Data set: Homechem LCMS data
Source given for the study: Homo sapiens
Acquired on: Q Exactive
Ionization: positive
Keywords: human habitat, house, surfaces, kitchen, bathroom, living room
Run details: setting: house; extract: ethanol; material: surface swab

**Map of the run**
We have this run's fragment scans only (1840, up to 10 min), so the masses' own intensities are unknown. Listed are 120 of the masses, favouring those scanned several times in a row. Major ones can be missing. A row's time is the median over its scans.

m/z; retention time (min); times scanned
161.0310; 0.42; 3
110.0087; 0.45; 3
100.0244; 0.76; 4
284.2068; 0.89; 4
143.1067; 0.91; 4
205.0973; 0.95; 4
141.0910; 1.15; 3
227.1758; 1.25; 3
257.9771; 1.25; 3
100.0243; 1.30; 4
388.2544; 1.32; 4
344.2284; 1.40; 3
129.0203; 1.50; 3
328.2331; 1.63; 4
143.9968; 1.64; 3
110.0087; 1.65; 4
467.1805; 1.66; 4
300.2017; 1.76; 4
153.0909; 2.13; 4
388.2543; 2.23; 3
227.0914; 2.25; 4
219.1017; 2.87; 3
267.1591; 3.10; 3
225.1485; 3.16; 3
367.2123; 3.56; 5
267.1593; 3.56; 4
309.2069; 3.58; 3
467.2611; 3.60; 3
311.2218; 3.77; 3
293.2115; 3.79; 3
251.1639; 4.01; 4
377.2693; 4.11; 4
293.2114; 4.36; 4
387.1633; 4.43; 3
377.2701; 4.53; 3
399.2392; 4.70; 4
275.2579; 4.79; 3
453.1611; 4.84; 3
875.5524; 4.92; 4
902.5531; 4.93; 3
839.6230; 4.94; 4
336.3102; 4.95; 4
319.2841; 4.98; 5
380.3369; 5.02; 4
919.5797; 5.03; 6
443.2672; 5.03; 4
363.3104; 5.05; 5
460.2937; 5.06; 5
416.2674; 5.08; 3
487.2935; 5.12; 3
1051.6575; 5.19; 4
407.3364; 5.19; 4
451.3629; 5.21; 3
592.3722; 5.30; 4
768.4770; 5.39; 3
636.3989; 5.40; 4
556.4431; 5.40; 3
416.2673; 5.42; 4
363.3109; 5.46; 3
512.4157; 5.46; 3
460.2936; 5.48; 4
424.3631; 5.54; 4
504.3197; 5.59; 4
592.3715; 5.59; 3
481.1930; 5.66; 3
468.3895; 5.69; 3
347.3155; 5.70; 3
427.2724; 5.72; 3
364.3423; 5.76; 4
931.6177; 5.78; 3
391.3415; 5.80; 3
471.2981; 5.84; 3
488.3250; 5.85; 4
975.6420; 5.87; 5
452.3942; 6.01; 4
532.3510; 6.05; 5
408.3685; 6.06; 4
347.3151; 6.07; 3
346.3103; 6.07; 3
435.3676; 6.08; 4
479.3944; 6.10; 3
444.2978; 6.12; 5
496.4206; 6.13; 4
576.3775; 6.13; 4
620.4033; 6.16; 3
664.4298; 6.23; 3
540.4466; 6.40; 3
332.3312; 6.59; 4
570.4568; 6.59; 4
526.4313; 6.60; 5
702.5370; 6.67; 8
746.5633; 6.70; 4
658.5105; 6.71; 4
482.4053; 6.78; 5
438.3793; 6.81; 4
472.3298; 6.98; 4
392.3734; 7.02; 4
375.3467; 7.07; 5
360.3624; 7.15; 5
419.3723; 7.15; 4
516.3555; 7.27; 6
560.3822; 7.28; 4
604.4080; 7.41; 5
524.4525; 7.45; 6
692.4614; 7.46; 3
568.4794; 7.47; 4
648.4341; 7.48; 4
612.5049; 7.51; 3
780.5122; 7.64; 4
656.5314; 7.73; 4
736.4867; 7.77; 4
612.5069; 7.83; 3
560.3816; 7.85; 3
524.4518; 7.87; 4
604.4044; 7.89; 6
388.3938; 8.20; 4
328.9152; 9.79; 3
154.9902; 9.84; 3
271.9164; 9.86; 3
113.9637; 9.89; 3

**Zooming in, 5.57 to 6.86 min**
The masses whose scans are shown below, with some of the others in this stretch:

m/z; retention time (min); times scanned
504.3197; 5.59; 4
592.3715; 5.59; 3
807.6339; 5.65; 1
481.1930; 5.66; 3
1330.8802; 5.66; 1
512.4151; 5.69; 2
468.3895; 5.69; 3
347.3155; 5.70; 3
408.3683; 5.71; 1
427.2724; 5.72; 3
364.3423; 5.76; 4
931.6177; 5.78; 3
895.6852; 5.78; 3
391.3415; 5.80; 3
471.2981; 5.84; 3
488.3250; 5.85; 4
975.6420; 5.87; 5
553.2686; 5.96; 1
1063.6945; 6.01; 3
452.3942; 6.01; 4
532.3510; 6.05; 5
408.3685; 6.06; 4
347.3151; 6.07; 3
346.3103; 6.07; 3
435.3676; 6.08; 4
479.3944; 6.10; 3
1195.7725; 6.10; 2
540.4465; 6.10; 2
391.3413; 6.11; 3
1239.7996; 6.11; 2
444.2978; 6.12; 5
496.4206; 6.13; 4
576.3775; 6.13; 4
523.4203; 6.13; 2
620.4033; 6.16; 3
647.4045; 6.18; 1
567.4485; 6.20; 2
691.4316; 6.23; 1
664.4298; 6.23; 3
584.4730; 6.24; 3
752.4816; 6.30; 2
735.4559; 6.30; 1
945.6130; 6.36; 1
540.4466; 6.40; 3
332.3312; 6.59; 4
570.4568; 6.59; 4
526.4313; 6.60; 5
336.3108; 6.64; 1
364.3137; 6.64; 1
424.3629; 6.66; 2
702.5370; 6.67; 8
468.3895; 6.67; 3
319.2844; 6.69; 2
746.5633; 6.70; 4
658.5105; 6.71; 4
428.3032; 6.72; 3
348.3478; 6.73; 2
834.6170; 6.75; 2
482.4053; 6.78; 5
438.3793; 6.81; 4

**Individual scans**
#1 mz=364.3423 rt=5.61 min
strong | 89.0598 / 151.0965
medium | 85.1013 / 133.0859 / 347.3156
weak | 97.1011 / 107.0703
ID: Tentatively 2-[2-(2-tetradecoxyethoxy)ethoxy]ethanol, CCCCCCCCCCCCCCOCCOCCOCCO or a related isomer (C20H42O4, [M+NH4]+). Class: Organooxygen compounds.
Assigned peaks: 85.1013 C6H13+ | 107.0703 C4H11O3+ | 151.0965 C6H15O4+ | 347.3156 C20H43O4+ loss of NH3

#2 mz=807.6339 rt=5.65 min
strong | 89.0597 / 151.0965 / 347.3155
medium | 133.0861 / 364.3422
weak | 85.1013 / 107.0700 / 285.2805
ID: Small ions: 151.0965 C6H15O4+, 89.0597 C4H9O2+. Possible markers: 89.0597 (polyethylene glycol unit). No formula scored well. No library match.

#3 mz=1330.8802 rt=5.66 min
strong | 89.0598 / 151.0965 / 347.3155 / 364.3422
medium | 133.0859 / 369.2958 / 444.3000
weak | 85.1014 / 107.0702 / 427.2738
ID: Small ions: 151.0965 C6H15O4+, 89.0598 C4H9O2+. Possible markers: 89.0598 (polyethylene glycol unit). No formula scored well. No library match.

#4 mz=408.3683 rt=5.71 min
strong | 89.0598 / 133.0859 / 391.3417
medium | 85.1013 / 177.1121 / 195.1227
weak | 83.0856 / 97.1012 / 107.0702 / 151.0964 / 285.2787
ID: Tentatively 2-[2-[2-(2-tetradecoxyethoxy)ethoxy]ethoxy]ethanol, CCCCCCCCCCCCCCOCCOCCOCCOCCO or a related isomer (C22H46O5, [M+NH4]+). Class: Organooxygen compounds.
Assigned peaks: 85.1013 C6H13+ | 151.0964 C6H15O4+ | 195.1227 C8H19O5+ | 391.3417 C22H47O5+ loss of NH3

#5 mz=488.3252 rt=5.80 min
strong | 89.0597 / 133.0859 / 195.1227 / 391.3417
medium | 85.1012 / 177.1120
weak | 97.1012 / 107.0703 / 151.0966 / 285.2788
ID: [M+NH4]+ of C22H46O8S; probably CCCCCCCCCCCCCCOCCOCCOCCOCCOS(=O)(=O)O or a near isomer. Class: Organic sulfuric acids and derivatives.
Assigned peaks: 85.1012 C6H13+ | 89.0597 C4H9O2+ | 107.0703 C4H11O3+ | 151.0966 C6H15O4+ | 177.1120 C8H17O4+ | 195.1227 C8H19O5+ | 285.2788 C18H37O2+ | 391.3417 C22H47O5+ loss of H3NO3S

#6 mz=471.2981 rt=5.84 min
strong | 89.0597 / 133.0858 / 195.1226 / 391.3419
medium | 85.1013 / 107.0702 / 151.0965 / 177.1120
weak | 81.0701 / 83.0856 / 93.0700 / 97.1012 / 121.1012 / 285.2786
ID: Comes out with scan 5, and the two masses fit one molecule, C22H46O8S, as [M+NH4]+ there and [M+H]+ here. Tentatively CCCCCCCCCCCCCCOCCOCCOCCOCCOS(=O)(=O)O or a related isomer (C22H46O8S, [M+H]+). Class: Organic sulfuric acids and derivatives.
Assigned peaks: 85.1013 C6H13+ | 89.0597 C4H9O2+ | 97.1012 C7H13+ | 107.0702 C4H11O3+ | 151.0965 C6H15O4+ | 177.1120 C8H17O4+ | 195.1226 C8H19O5+ | 391.3419 C22H47O5+ loss of SO3

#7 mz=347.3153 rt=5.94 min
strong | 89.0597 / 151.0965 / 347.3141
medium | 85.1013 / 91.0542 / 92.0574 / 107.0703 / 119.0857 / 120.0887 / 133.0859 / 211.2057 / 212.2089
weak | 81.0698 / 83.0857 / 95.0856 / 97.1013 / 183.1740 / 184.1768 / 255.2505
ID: Tentatively 2-[2-(2-tetradecoxyethoxy)ethoxy]ethanol, CCCCCCCCCCCCCCOCCOCCOCCO or a related isomer (C20H42O4, [M+H]+). Class: Organooxygen compounds.
Chance of each structure for C20H42O4 [M+H]+: 2-[2-(2-tetradecoxyethoxy)ethoxy]ethanol, CCCCCCCCCCCCCCOCCOCCOCCO: 0.40 | something else: 0.60
Assigned peaks: 85.1013 C6H13+ | 91.0542 C7H7+ | 107.0703 C4H11O3+ | 119.0857 C9H11+ | 151.0965 C6H15O4+ | 347.3141 precursor

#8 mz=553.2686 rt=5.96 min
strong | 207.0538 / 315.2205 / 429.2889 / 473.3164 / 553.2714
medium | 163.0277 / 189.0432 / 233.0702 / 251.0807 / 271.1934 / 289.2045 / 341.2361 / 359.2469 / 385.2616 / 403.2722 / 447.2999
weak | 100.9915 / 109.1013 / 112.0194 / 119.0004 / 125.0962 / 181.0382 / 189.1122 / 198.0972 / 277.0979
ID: Small ions: 125.0962 C8H13O+, 109.1013 C8H13+. No formula scored well. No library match.

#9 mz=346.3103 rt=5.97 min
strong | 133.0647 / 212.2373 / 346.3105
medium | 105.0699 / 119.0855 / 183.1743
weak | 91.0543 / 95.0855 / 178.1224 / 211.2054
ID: C23H40NO+; most likely C23H40NO as [M]+. No structure assigned.
Chance of each structure for C23H40NO [M]+: CCCCCCCCCCCC[N+](C)(C)Cc1ccc(C(C)=O)cc1 (in silico): 0.18 | something else: 0.82
Assigned peaks: 105.0699 C8H9+ | 119.0855 C9H11+ | 133.0647 C9H9O+ | 183.1743 C12H23O+ | 211.2054 C14H27O+ | 212.2373 C14H30N+ | 346.3105 precursor

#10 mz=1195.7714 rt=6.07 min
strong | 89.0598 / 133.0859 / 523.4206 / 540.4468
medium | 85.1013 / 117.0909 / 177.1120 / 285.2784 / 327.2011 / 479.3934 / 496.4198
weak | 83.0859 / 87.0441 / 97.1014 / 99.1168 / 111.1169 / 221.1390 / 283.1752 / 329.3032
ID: Small ions: 117.0909 C6H13O2+, 89.0598 C4H9O2+, 85.1013 C6H13+. Possible markers: 89.0598 (polyethylene glycol unit). No formula scored well. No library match.

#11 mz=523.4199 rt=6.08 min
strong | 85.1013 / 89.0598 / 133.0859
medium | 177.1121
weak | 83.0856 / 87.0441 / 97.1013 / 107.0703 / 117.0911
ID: The ion is C28H59O8+. Class: Organooxygen compounds.
Assigned peaks: 85.1013 C6H13+ | 87.0441 C4H7O2+

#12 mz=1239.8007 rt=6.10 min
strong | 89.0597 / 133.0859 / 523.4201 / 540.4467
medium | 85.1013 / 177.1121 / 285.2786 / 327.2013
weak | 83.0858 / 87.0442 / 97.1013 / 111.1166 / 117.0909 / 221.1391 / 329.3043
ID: Small ions: 89.0597 C4H9O2+, 85.1013 C6H13+. Possible markers: 89.0597 (polyethylene glycol unit). No formula scored well. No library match.

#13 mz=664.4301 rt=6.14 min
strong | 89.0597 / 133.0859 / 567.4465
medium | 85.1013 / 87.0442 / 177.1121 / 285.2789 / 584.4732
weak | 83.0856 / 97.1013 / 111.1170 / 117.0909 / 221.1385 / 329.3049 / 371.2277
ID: Tentatively CCCCCCCCCCCCCCOCCOCCOCCOCCOCCOCCOCCOCCOS(=O)(=O)O or a related isomer (C30H62O12S, [M+NH4]+). Class: Organic sulfuric acids and derivatives.
Assigned peaks: 85.1013 C6H13+ | 87.0442 C4H7O2+ | 89.0597 C4H9O2+ | 97.1013 C7H13+ | 117.0909 C6H13O2+ | 177.1121 C8H17O4+ | 285.2789 C18H37O2+ | 371.2277 C16H35O9+ | 567.4465 C30H63O9+ loss of H3NO3S

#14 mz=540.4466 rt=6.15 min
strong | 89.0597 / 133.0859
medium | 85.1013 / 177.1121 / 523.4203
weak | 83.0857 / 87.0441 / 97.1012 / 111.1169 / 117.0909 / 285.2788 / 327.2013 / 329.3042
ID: Tentatively CCCCCCCCCCCCCCOCCOCCOCCOCCOCCOCCOCCO or a related isomer (C28H58O8, [M+NH4]+). Class: Organooxygen compounds.
Assigned peaks: 85.1013 C6H13+ | 97.1012 C7H13+ | 327.2013 C14H31O8+ | 523.4203 C28H59O8+ loss of NH3

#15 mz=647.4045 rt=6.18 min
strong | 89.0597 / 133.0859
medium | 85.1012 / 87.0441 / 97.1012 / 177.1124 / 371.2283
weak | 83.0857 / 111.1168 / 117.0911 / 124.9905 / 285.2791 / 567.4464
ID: Elutes with scan 13, and the two masses fit one molecule, C30H62O12S, as [M+NH4]+ there and [M+H]+ here. The ion is then C30H63O12S+.
Assigned peaks: 83.0857 C6H11+ | 85.1012 C6H13+ | 87.0441 C4H7O2+ | 89.0597 C4H9O2+ | 97.1012 C7H13+ | 117.0911 C6H13O2+ | 177.1124 C8H17O4+ | 285.2791 C18H37O2+ | 371.2283 C16H35O9+ | 567.4464 C30H63O9+ loss of SO3

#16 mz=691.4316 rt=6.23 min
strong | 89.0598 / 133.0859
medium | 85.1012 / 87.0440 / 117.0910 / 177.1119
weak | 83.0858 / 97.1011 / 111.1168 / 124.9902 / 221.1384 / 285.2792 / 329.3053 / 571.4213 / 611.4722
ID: Best ion formula, uncertain: C32H67O13S+. This ion alone may not settle the call.
Assigned peaks: 85.1012 C6H13+ | 87.0440 C4H7O2+ | 89.0598 C4H9O2+ | 97.1011 C7H13+ | 117.0910 C6H13O2+ | 177.1119 C8H17O4+

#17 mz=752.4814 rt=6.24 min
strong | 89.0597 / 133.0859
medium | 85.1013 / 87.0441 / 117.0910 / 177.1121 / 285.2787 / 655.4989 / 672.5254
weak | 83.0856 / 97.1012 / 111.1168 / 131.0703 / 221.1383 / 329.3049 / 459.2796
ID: Tentatively CCCCCCCCCCCCCCOCCOCCOCCOCCOCCOCCOCCOCCOCCOCCOS(=O)(=O)O or a related isomer (C34H70O14S, [M+NH4]+).
Assigned peaks: 83.0856 C6H11+ | 85.1013 C6H13+ | 87.0441 C4H7O2+ | 89.0597 C4H9O2+ | 97.1012 C7H13+ | 117.0910 C6H13O2+ | 177.1121 C8H17O4+ | 285.2787 C18H37O2+ | 655.4989 C34H71O11+ loss of H3NO3S

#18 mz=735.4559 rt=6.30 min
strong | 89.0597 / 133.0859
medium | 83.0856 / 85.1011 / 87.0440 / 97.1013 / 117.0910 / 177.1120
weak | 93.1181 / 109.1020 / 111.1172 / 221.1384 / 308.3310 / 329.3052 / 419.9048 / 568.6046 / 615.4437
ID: Elutes with scan 17, and the two masses fit one molecule, C34H70O14S, as [M+NH4]+ there and [M+H]+ here. Without that clue: Small ions: 117.0910 C6H13O2+, 97.1013 C7H13+, 89.0597 C4H9O2+, 87.0440 C4H7O2+, 85.1011 C6H13+, 83.0856 C6H11+. Possible markers: 89.0597 (polyethylene glycol unit). Formula candidates: C36H68N2O11P+ 0.09. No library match.

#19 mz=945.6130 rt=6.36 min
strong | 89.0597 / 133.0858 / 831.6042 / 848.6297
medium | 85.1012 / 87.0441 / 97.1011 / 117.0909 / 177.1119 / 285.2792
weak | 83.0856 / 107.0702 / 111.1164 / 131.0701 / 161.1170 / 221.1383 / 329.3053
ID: Small ions: 117.0909 C6H13O2+, 97.1011 C7H13+, 89.0597 C4H9O2+, 87.0441 C4H7O2+, 85.1012 C6H13+. Possible markers: 89.0597 (polyethylene glycol unit). No formula scored well. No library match.

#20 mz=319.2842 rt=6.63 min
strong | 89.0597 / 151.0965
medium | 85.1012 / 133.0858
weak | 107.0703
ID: Neutral formula C18H38O4 ([M+H]+); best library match Triethylene Glycol Monododecyl Ether, SMILES CCCCCCCCCCCCOCCOCCOCCO. Chain isomers are possible.
Assigned peaks: 85.1012 C6H13+ | 107.0703 C4H11O3+ | 151.0965 C6H15O4+

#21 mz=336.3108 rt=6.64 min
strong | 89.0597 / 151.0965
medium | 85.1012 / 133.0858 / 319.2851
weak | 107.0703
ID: Elutes with scan 20, and together they fit one molecule, C18H38O4, as [M+H]+ there and [M+NH4]+ here. [M+NH4]+ of C18H38O4; probably Triethylene Glycol Monododecyl Ether, CCCCCCCCCCCCOCCOCCOCCO or a near isomer. Class: Organooxygen compounds.
Assigned peaks: 85.1012 C6H13+ | 107.0703 C4H11O3+ | 151.0965 C6H15O4+ | 319.2851 C18H39O4+ loss of NH3

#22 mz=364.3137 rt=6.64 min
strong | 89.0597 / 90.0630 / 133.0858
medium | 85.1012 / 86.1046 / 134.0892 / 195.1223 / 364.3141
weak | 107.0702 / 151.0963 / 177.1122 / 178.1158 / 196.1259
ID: Tentatively 3,6,9,12-Tetraoxatetracosan-1-ol, CCCCCCCCCCCCOCCOCCOCCOCCO or a related isomer (C20H42O5, [M+H]+). Class: Organooxygen compounds. The selected precursor is its M+1 isotope peak.

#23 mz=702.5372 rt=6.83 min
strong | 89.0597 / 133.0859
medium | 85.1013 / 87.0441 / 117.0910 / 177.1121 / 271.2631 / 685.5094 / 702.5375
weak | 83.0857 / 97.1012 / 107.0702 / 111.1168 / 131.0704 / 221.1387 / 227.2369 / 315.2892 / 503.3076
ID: C35H76NO12+; most likely C35H72O12 as [M+NH4]+. No structure assigned. Class: Organooxygen compounds.
Chance of each structure for C35H72O12 [M+NH4]+: CCCCCCCCCCCCCOCCOCCOCCOCCOCCOCCOCCOCCOCCOCCOCCO: 0.47 | CC(C)CCCCCCCCCCOCCOCCOCCOCCOCCOCCOCCOCCOCCOCCOCCO: 0.04 | something else: 0.49
Assigned peaks: 85.1013 C6H13+ | 87.0441 C4H7O2+ | 89.0597 C4H9O2+ | 117.0910 C6H13O2+ | 177.1121 C8H17O4+ | 271.2631 C17H35O2+ | 315.2892 C19H39O3+ | 685.5094 C35H73O12+ loss of NH3 | 702.5375 precursor

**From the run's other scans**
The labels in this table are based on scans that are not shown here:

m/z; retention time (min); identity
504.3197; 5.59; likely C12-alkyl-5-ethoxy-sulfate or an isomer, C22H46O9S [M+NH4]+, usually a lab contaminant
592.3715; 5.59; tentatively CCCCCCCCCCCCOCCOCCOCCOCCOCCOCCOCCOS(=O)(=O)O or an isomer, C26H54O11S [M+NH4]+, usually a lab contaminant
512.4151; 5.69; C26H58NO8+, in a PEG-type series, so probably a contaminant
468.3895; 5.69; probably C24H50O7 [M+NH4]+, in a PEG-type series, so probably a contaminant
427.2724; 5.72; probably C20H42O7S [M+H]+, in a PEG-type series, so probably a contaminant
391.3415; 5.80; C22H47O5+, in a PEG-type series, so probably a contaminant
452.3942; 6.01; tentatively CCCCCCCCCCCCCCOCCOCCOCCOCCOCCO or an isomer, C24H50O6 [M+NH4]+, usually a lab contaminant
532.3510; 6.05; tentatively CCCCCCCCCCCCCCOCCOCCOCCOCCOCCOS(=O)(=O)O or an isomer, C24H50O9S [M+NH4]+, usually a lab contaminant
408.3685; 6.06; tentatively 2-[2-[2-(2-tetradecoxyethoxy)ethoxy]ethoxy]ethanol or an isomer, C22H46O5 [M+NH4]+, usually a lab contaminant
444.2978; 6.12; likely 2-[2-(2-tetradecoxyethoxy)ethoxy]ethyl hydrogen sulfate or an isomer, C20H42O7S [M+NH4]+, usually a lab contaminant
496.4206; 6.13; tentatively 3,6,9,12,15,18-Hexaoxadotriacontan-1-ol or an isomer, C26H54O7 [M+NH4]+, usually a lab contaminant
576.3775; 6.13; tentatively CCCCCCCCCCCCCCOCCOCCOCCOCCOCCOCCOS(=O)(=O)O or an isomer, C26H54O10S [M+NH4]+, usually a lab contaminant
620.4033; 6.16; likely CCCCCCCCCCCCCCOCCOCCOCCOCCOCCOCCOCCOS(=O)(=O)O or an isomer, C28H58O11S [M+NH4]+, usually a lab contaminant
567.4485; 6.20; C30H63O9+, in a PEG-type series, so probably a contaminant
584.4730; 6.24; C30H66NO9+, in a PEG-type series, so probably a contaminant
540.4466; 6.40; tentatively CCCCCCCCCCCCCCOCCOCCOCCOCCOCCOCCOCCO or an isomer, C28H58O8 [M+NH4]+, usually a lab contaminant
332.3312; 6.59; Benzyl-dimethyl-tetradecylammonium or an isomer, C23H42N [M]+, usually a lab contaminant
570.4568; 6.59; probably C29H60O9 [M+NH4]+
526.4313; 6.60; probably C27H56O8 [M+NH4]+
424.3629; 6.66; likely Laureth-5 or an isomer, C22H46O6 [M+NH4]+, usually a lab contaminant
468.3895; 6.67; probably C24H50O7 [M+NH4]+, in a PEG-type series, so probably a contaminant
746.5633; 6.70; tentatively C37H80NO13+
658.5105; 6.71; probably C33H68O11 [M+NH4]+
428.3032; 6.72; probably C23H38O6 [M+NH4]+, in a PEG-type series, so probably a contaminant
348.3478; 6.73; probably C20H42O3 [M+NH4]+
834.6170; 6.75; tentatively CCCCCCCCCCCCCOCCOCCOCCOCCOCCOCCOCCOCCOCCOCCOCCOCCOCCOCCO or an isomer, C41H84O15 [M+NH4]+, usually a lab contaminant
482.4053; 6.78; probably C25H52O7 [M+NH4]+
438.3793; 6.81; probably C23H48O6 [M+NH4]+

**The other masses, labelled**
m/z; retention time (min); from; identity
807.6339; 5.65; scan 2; no label
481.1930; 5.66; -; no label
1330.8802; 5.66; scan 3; no label
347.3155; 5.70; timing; probably [M+H]+ of the molecule that gives 364.3423 (tentatively 2-[2-(2-tetradecoxyethoxy)ethoxy]ethanol or an isomer), usually a lab contaminant
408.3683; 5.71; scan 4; tentatively 2-[2-[2-(2-tetradecoxyethoxy)ethoxy]ethoxy]ethanol or an isomer, C22H46O5 [M+NH4]+, usually a lab contaminant
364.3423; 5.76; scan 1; tentatively 2-[2-(2-tetradecoxyethoxy)ethoxy]ethanol or an isomer, C20H42O4 [M+NH4]+, usually a lab contaminant
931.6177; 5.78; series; probably an ethoxylated polymer, in a series with steps of C2H4O
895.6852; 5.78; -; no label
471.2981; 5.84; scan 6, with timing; probably [M+H]+ of the molecule that gives 488.3250 (likely CCCCCCCCCCCCCCOCCOCCOCCOCCOS(=O)(=O)O or an isomer), usually a lab contaminant
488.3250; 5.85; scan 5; likely CCCCCCCCCCCCCCOCCOCCOCCOCCOS(=O)(=O)O or an isomer, C22H46O8S [M+NH4]+, usually a lab contaminant
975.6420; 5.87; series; probably an ethoxylated polymer, in a series with steps of C2H4O
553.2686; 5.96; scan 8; no label
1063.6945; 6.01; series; probably an ethoxylated polymer, in a series with steps of C2H4O
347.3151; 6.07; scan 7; tentatively 2-[2-(2-tetradecoxyethoxy)ethoxy]ethanol or an isomer, C20H42O4 [M+H]+, usually a lab contaminant
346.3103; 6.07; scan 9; probably C23H40NO [M]+
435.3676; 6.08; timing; probably [M+H]+ of the molecule that gives 452.3942 (tentatively CCCCCCCCCCCCCCOCCOCCOCCOCCOCCO or an isomer), usually a lab contaminant
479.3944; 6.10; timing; probably [M+H]+ of the molecule that gives 496.4206 (tentatively 3,6,9,12,15,18-Hexaoxadotriacontan-1-ol or an isomer), usually a lab contaminant
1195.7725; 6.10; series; probably an ethoxylated polymer, in a series with steps of C2H4O
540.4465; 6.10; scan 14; tentatively CCCCCCCCCCCCCCOCCOCCOCCOCCOCCOCCOCCO or an isomer, C28H58O8 [M+NH4]+, usually a lab contaminant
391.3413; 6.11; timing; probably [M+H]+ of the molecule that gives 408.3685 (C22H46O5), usually a lab contaminant
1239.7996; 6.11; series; probably an ethoxylated polymer, in a series with steps of C2H4O
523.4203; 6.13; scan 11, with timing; probably [M+H]+ of the molecule that gives 540.4465 (tentatively CCCCCCCCCCCCCCOCCOCCOCCOCCOCCOCCOCCO or an isomer), usually a lab contaminant
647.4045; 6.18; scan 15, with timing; probably [M+H]+ of the molecule that gives 664.4298 (C30H62O12S), usually a lab contaminant
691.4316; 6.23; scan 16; tentatively C32H67O13S+, in a PEG-type series, so probably a contaminant
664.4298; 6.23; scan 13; tentatively CCCCCCCCCCCCCCOCCOCCOCCOCCOCCOCCOCCOCCOS(=O)(=O)O or an isomer, C30H62O12S [M+NH4]+, usually a lab contaminant
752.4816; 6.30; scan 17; tentatively CCCCCCCCCCCCCCOCCOCCOCCOCCOCCOCCOCCOCCOCCOCCOS(=O)(=O)O or an isomer, C34H70O14S [M+NH4]+, usually a lab contaminant
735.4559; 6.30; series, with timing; probably [M+H]+ of the molecule that gives 752.4816 (C34H70O14S), usually a lab contaminant
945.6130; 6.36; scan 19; no label
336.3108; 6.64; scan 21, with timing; probably [M+NH4]+ of the molecule that gives 319.2844 (putatively Triethylene Glycol Monododecyl Ether or an isomer), usually a lab contaminant
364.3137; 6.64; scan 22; perhaps an isotope peak of C20H43O5+
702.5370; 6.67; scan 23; probably C35H72O12 [M+NH4]+
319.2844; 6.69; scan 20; putatively Triethylene Glycol Monododecyl Ether or an isomer, C18H38O4 [M+H]+, usually a lab contaminant

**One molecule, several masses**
- At 5.76 min, 2 masses probably come from one molecule, tentatively 2-[2-(2-tetradecoxyethoxy)ethoxy]ethanol or an isomer (C20H42O4), usually a lab contaminant: 364.3423 [M+NH4]+ and 347.3155 [M+H]+.
- At 5.85 min, 2 masses probably come from one molecule, likely CCCCCCCCCCCCCCOCCOCCOCCOCCOS(=O)(=O)O or an isomer (C22H46O8S), usually a lab contaminant: 488.3250 [M+NH4]+ and 471.2981 [M+H]+.
- At 6.01 min, 2 masses probably come from one molecule, tentatively CCCCCCCCCCCCCCOCCOCCOCCOCCOCCO or an isomer (C24H50O6), usually a lab contaminant: 452.3942 [M+NH4]+ and 435.3676 [M+H]+.
- At 6.06 min, 2 masses probably come from one molecule, tentatively 2-[2-[2-(2-tetradecoxyethoxy)ethoxy]ethoxy]ethanol or an isomer (C22H46O5), usually a lab contaminant: 408.3685 [M+NH4]+ and 391.3413 [M+H]+.
- At 6.10 min, 2 masses probably come from one molecule, tentatively CCCCCCCCCCCCCCOCCOCCOCCOCCOCCOCCOCCO or an isomer (C28H58O8), usually a lab contaminant: 540.4465 [M+NH4]+ and 523.4203 [M+H]+.
- At 6.13 min, 2 masses probably come from one molecule, tentatively 3,6,9,12,15,18-Hexaoxadotriacontan-1-ol or an isomer (C26H54O7), usually a lab contaminant: 496.4206 [M+NH4]+ and 479.3944 [M+H]+.
- At 6.23 min, 2 masses probably come from one molecule, tentatively CCCCCCCCCCCCCCOCCOCCOCCOCCOCCOCCOCCOCCOS(=O)(=O)O or an isomer (C30H62O12S), usually a lab contaminant: 664.4298 [M+NH4]+ and 647.4045 [M+H]+.
- At 6.30 min, 2 masses probably come from one molecule, tentatively CCCCCCCCCCCCCCOCCOCCOCCOCCOCCOCCOCCOCCOCCOCCOS(=O)(=O)O or an isomer (C34H70O14S), usually a lab contaminant: 752.4816 [M+NH4]+ and 735.4559 [M+H]+.
- At 6.69 min, 2 masses probably come from one molecule, putatively Triethylene Glycol Monododecyl Ether or an isomer (C18H38O4), usually a lab contaminant: 319.2844 [M+H]+ and 336.3108 [M+NH4]+.